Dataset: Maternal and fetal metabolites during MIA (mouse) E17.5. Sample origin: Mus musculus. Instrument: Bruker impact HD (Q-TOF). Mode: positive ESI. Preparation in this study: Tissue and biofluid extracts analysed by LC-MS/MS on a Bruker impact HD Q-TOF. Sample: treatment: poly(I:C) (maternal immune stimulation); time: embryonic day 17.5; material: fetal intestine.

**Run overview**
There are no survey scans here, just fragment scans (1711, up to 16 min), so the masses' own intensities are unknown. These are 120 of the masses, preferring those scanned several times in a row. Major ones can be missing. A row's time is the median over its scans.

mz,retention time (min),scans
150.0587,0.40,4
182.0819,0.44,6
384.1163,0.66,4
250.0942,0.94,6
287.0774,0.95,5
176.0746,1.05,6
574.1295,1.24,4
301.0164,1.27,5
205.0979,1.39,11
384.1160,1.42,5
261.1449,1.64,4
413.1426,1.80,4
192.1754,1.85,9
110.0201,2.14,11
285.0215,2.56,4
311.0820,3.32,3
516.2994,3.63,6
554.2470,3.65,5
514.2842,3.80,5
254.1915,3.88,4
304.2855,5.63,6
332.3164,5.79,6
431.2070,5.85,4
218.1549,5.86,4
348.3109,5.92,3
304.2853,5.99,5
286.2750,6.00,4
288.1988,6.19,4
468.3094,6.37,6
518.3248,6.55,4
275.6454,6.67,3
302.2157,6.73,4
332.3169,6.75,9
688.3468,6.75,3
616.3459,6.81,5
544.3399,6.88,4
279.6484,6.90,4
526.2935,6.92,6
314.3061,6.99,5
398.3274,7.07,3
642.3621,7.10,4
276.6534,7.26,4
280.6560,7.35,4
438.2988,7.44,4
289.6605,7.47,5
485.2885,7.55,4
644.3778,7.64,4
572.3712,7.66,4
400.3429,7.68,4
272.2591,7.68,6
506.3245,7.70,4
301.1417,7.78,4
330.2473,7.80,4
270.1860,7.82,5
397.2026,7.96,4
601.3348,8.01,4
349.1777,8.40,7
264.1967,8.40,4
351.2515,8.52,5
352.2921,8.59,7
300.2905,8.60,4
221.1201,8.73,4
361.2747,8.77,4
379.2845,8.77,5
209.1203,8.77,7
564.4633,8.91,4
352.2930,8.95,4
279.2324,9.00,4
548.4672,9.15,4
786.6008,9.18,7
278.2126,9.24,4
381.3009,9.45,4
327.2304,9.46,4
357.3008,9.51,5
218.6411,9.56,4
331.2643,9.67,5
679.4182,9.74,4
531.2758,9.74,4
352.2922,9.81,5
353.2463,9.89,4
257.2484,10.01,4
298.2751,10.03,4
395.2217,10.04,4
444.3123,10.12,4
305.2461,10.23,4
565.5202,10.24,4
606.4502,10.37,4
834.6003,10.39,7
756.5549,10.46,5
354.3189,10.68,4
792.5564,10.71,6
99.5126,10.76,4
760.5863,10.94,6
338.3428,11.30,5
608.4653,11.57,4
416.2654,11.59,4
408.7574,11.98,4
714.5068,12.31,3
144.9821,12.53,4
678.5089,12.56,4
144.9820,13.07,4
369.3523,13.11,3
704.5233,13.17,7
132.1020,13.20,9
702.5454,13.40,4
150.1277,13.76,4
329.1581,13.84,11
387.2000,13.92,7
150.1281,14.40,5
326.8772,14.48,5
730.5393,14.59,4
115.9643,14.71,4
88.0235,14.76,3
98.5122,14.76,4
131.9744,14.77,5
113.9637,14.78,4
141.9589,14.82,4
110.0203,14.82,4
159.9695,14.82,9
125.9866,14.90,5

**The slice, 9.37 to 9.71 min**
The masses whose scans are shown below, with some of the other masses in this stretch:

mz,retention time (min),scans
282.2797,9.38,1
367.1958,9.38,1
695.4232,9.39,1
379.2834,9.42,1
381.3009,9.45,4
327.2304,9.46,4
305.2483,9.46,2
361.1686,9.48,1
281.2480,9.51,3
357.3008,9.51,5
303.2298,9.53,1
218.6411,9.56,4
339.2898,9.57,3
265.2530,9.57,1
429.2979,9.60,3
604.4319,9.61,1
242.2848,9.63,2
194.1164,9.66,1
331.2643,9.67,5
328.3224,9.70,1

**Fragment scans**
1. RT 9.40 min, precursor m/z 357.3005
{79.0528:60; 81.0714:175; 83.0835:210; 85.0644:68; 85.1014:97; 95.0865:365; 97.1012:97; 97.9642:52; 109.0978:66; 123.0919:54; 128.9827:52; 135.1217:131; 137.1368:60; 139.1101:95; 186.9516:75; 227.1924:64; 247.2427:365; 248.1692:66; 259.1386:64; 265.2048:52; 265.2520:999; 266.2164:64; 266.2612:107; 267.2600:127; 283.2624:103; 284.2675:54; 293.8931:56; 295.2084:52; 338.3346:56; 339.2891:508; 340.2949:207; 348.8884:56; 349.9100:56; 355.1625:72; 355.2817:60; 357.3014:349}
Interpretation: Ion formula C21H41O4+; adduct and structure open. Estimated probability 1.00.
Peaks:
357.3014 precursor
339.2891 C21H39O3+ (H2O lost)
283.2624 C18H35O2+ (C3H6O2 lost)
265.2520 C18H33O+ (C3H8O3 lost)
247.2427 C18H31+
97.1012 C7H13+
95.0865 C7H11+
85.1014 C6H13+
85.0644 C5H9O+

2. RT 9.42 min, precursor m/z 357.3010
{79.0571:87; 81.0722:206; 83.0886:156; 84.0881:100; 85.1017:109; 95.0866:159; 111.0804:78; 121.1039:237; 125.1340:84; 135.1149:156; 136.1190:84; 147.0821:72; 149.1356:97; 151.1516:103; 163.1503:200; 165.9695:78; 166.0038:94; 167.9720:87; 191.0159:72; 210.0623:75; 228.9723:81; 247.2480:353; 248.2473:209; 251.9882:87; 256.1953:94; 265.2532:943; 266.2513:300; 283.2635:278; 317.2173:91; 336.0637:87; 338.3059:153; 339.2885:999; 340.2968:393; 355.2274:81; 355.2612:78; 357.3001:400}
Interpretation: A weak lead: MG 18:1, C21H40O4, [M+H]+. This scan alone may not settle the call. Estimated probability 0.54.
Peaks:
357.3001 precursor
339.2885 C21H39O3+ (H2O lost)
283.2635 C18H35O2+ (C3H6O2 lost)
265.2532 C18H33O+ (C3H8O3 lost)
111.0804 C7H11O+
95.0866 C7H11+
85.1017 C6H13+

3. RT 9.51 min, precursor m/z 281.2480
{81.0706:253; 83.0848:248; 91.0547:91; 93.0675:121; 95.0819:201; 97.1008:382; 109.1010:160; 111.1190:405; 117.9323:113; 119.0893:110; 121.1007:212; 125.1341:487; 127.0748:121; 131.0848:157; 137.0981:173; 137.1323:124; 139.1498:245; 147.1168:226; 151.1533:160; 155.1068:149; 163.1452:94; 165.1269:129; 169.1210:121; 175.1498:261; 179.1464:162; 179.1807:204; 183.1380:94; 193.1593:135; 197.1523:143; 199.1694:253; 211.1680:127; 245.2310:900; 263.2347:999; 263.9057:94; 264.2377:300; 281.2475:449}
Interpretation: Ion formula C18H33O2+; adduct and structure open.

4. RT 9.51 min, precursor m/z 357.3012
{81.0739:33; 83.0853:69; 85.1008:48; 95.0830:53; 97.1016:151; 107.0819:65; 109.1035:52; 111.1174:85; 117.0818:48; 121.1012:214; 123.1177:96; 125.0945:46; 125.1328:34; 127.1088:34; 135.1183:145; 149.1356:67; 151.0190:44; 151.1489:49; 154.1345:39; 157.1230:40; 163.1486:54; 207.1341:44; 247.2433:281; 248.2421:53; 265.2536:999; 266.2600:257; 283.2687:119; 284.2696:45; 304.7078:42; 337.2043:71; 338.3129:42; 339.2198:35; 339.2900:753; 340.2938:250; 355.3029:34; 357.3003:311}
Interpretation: C21H40O4, [M+H]+: MG 18:1 or an isomer (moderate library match). The chain is known only by its carbons and double bonds.
Peaks:
357.3003 precursor
339.2900 C21H39O3+ (H2O lost)
265.2536 C18H33O+ (C3H8O3 lost)
247.2433 C18H31+
163.1486 C12H19+
151.1489 C11H19+
125.1328 C9H17+
123.1177 C9H15+
121.1012 C9H13+
111.1174 C8H15+
97.1016 C7H13+
85.1008 C6H13+
83.0853 C6H11+

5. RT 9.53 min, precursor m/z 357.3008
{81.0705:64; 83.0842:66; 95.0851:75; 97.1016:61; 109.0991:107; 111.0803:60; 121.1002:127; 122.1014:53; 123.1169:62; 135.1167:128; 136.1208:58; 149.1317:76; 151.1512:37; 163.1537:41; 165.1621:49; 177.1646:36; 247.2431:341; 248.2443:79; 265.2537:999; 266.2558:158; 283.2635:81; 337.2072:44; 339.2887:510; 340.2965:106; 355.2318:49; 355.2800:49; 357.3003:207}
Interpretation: C21H40O4, [M+H]+: MG 18:1 or an isomer (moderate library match). Double-bond position and branching are not determined.
Peaks:
357.3003 precursor
339.2887 C21H39O3+ (H2O lost)
283.2635 C18H35O2+ (C3H6O2 lost)
265.2537 C18H33O+ (C3H8O3 lost)
247.2431 C18H31+
177.1646 C13H21+
149.1317 C11H17+
135.1167 C10H15+
123.1169 C9H15+
111.0803 C7H11O+
97.1016 C7H13+
95.0851 C7H11+
81.0705 C6H9+

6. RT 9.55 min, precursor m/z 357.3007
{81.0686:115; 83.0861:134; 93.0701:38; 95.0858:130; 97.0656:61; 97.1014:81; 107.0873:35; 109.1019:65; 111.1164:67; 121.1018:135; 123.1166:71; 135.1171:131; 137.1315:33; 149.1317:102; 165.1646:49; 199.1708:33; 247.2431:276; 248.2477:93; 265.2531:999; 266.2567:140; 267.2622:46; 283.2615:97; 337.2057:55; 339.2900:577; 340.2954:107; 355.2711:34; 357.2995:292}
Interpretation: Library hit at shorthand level: MG 18:1 | C21H40O4 | [M+H]+. Double-bond position and branching are not determined.
Peaks:
357.2995 precursor
339.2900 C21H39O3+ (H2O lost)
265.2531 C18H33O+ (C3H8O3 lost)
247.2431 C18H31+
165.1646 C12H21+
149.1317 C11H17+
135.1171 C10H15+
123.1166 C9H15+
121.1018 C9H13+
111.1164 C8H15+
109.1019 C8H13+
97.1014 C7H13+
97.0656 C6H9O+
95.0858 C7H11+
93.0701 C7H9+
83.0861 C6H11+

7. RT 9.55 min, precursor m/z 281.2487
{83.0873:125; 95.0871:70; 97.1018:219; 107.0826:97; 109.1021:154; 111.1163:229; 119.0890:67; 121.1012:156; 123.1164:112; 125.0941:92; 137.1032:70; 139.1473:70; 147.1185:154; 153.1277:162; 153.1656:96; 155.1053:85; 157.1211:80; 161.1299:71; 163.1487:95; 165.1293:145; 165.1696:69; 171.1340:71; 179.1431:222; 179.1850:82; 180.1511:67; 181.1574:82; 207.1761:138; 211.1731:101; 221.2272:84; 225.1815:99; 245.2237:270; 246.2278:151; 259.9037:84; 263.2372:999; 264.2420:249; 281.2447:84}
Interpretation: Likely formula C18H32O2 ([M+H]+, ion C18H33O2+). Estimated probability 0.74.
Peaks:
281.2447 precursor
263.2372 C18H31O+ (H2O lost)
221.2272 C16H29+ (C2H4O2 lost)
179.1431 C12H19O+
163.1487 C12H19+
153.1277 C10H17O+
139.1473 C10H19+
123.1164 C9H15+
121.1012 C9H13+
111.1163 C8H15+
109.1021 C8H13+
97.1018 C7H13+

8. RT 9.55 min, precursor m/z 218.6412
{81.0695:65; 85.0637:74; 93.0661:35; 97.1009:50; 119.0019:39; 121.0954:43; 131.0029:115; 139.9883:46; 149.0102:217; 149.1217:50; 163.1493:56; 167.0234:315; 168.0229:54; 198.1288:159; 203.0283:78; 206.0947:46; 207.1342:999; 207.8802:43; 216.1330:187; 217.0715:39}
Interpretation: Unassigned.

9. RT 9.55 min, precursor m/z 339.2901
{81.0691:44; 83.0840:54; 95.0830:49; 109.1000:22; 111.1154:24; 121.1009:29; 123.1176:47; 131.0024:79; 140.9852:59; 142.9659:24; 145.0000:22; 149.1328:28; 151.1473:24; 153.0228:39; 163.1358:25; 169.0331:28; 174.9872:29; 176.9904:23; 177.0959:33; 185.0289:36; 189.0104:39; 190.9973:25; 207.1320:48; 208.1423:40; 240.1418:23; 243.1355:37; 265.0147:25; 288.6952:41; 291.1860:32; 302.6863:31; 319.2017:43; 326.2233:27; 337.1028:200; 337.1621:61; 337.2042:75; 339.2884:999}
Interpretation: Ion formula probably C21H39O3+.

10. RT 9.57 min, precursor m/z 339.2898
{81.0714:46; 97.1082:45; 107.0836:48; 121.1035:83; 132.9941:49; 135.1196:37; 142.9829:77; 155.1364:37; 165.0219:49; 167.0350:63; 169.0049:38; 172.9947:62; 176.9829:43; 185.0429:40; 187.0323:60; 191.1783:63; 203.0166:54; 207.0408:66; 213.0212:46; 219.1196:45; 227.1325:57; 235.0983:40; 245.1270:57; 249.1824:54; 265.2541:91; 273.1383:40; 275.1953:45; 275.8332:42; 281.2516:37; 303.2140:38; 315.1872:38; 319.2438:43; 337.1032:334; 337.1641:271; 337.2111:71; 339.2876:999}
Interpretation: Ion formula probably C21H39O3+.

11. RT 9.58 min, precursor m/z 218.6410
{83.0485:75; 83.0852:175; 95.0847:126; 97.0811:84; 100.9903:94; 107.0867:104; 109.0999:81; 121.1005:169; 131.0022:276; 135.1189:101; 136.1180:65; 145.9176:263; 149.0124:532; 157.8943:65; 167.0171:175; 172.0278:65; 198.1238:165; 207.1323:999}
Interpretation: Unknown.

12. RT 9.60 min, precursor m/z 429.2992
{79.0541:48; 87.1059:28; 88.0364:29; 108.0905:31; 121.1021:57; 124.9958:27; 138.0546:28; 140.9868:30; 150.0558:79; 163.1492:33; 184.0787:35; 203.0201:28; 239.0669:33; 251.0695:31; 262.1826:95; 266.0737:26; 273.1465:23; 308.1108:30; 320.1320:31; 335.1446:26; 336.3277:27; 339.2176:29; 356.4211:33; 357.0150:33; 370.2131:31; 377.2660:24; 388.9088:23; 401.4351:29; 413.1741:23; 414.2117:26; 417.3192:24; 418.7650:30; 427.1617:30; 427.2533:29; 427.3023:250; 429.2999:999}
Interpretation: Low-mass fragments fit 163.1492 C12H19+, 121.1021 C9H13+, 79.0541 C6H7+.

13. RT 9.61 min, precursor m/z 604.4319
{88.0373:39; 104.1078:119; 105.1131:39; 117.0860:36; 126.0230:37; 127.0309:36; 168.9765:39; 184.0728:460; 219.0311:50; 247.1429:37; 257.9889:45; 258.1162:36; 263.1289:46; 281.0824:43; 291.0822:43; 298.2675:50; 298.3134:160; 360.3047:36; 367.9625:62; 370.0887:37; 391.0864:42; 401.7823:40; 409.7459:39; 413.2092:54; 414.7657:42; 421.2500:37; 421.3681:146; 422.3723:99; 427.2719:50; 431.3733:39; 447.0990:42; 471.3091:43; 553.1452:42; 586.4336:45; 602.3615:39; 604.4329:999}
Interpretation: lysophosphatidylcholine; LPC 24:2; C32H62NO7P; [M+H]+.
Peaks:
604.4329 precursor
421.3681 C27H49O3+
263.1289 C15H19O4+
184.0728 C5H15NO4P+
104.1078 C5H14NO+

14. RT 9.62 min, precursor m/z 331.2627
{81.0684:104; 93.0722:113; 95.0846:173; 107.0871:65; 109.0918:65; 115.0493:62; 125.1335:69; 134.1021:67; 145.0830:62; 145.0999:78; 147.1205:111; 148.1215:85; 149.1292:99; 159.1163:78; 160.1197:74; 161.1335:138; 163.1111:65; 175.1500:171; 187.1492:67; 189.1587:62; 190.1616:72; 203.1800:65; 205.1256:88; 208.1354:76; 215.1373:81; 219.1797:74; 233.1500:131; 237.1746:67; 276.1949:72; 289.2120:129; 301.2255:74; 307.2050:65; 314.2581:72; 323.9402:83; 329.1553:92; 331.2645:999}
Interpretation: Ion formula C22H35O2+; adduct and structure open.

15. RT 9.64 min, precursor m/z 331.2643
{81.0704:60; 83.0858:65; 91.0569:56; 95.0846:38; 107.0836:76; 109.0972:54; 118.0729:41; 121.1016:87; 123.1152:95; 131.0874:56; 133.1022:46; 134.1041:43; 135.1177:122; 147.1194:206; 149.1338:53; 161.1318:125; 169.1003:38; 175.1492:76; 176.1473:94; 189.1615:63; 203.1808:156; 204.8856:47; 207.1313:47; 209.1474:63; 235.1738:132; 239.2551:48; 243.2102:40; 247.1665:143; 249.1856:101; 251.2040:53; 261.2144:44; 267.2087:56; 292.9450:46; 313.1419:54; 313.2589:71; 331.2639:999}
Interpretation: Ion formula C22H35O2+; adduct and structure open.

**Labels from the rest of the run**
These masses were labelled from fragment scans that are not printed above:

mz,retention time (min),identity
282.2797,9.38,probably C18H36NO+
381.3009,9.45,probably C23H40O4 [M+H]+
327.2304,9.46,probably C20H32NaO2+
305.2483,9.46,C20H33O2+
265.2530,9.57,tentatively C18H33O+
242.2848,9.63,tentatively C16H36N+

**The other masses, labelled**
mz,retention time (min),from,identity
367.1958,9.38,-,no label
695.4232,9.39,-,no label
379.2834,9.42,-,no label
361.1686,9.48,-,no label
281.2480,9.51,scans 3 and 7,probably C18H32O2 [M+H]+
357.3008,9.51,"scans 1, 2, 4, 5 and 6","putatively MG 18:1, C21H40O4 [M+H]+"
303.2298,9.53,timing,probably [M+Na]+ of the molecule that gives 281.2480 (C18H32O2)
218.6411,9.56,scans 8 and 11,no label
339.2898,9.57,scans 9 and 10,tentatively C21H39O3+
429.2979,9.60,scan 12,no label
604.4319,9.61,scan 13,"LPC 24:2, C32H62NO7P [M+H]+"
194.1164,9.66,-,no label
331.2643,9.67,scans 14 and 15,probably C22H35O2+
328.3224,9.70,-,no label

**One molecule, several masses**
- At 9.51 min, 2 masses probably come from one molecule, C18H32O2: 281.2480 [M+H]+ and 303.2298 [M+Na]+.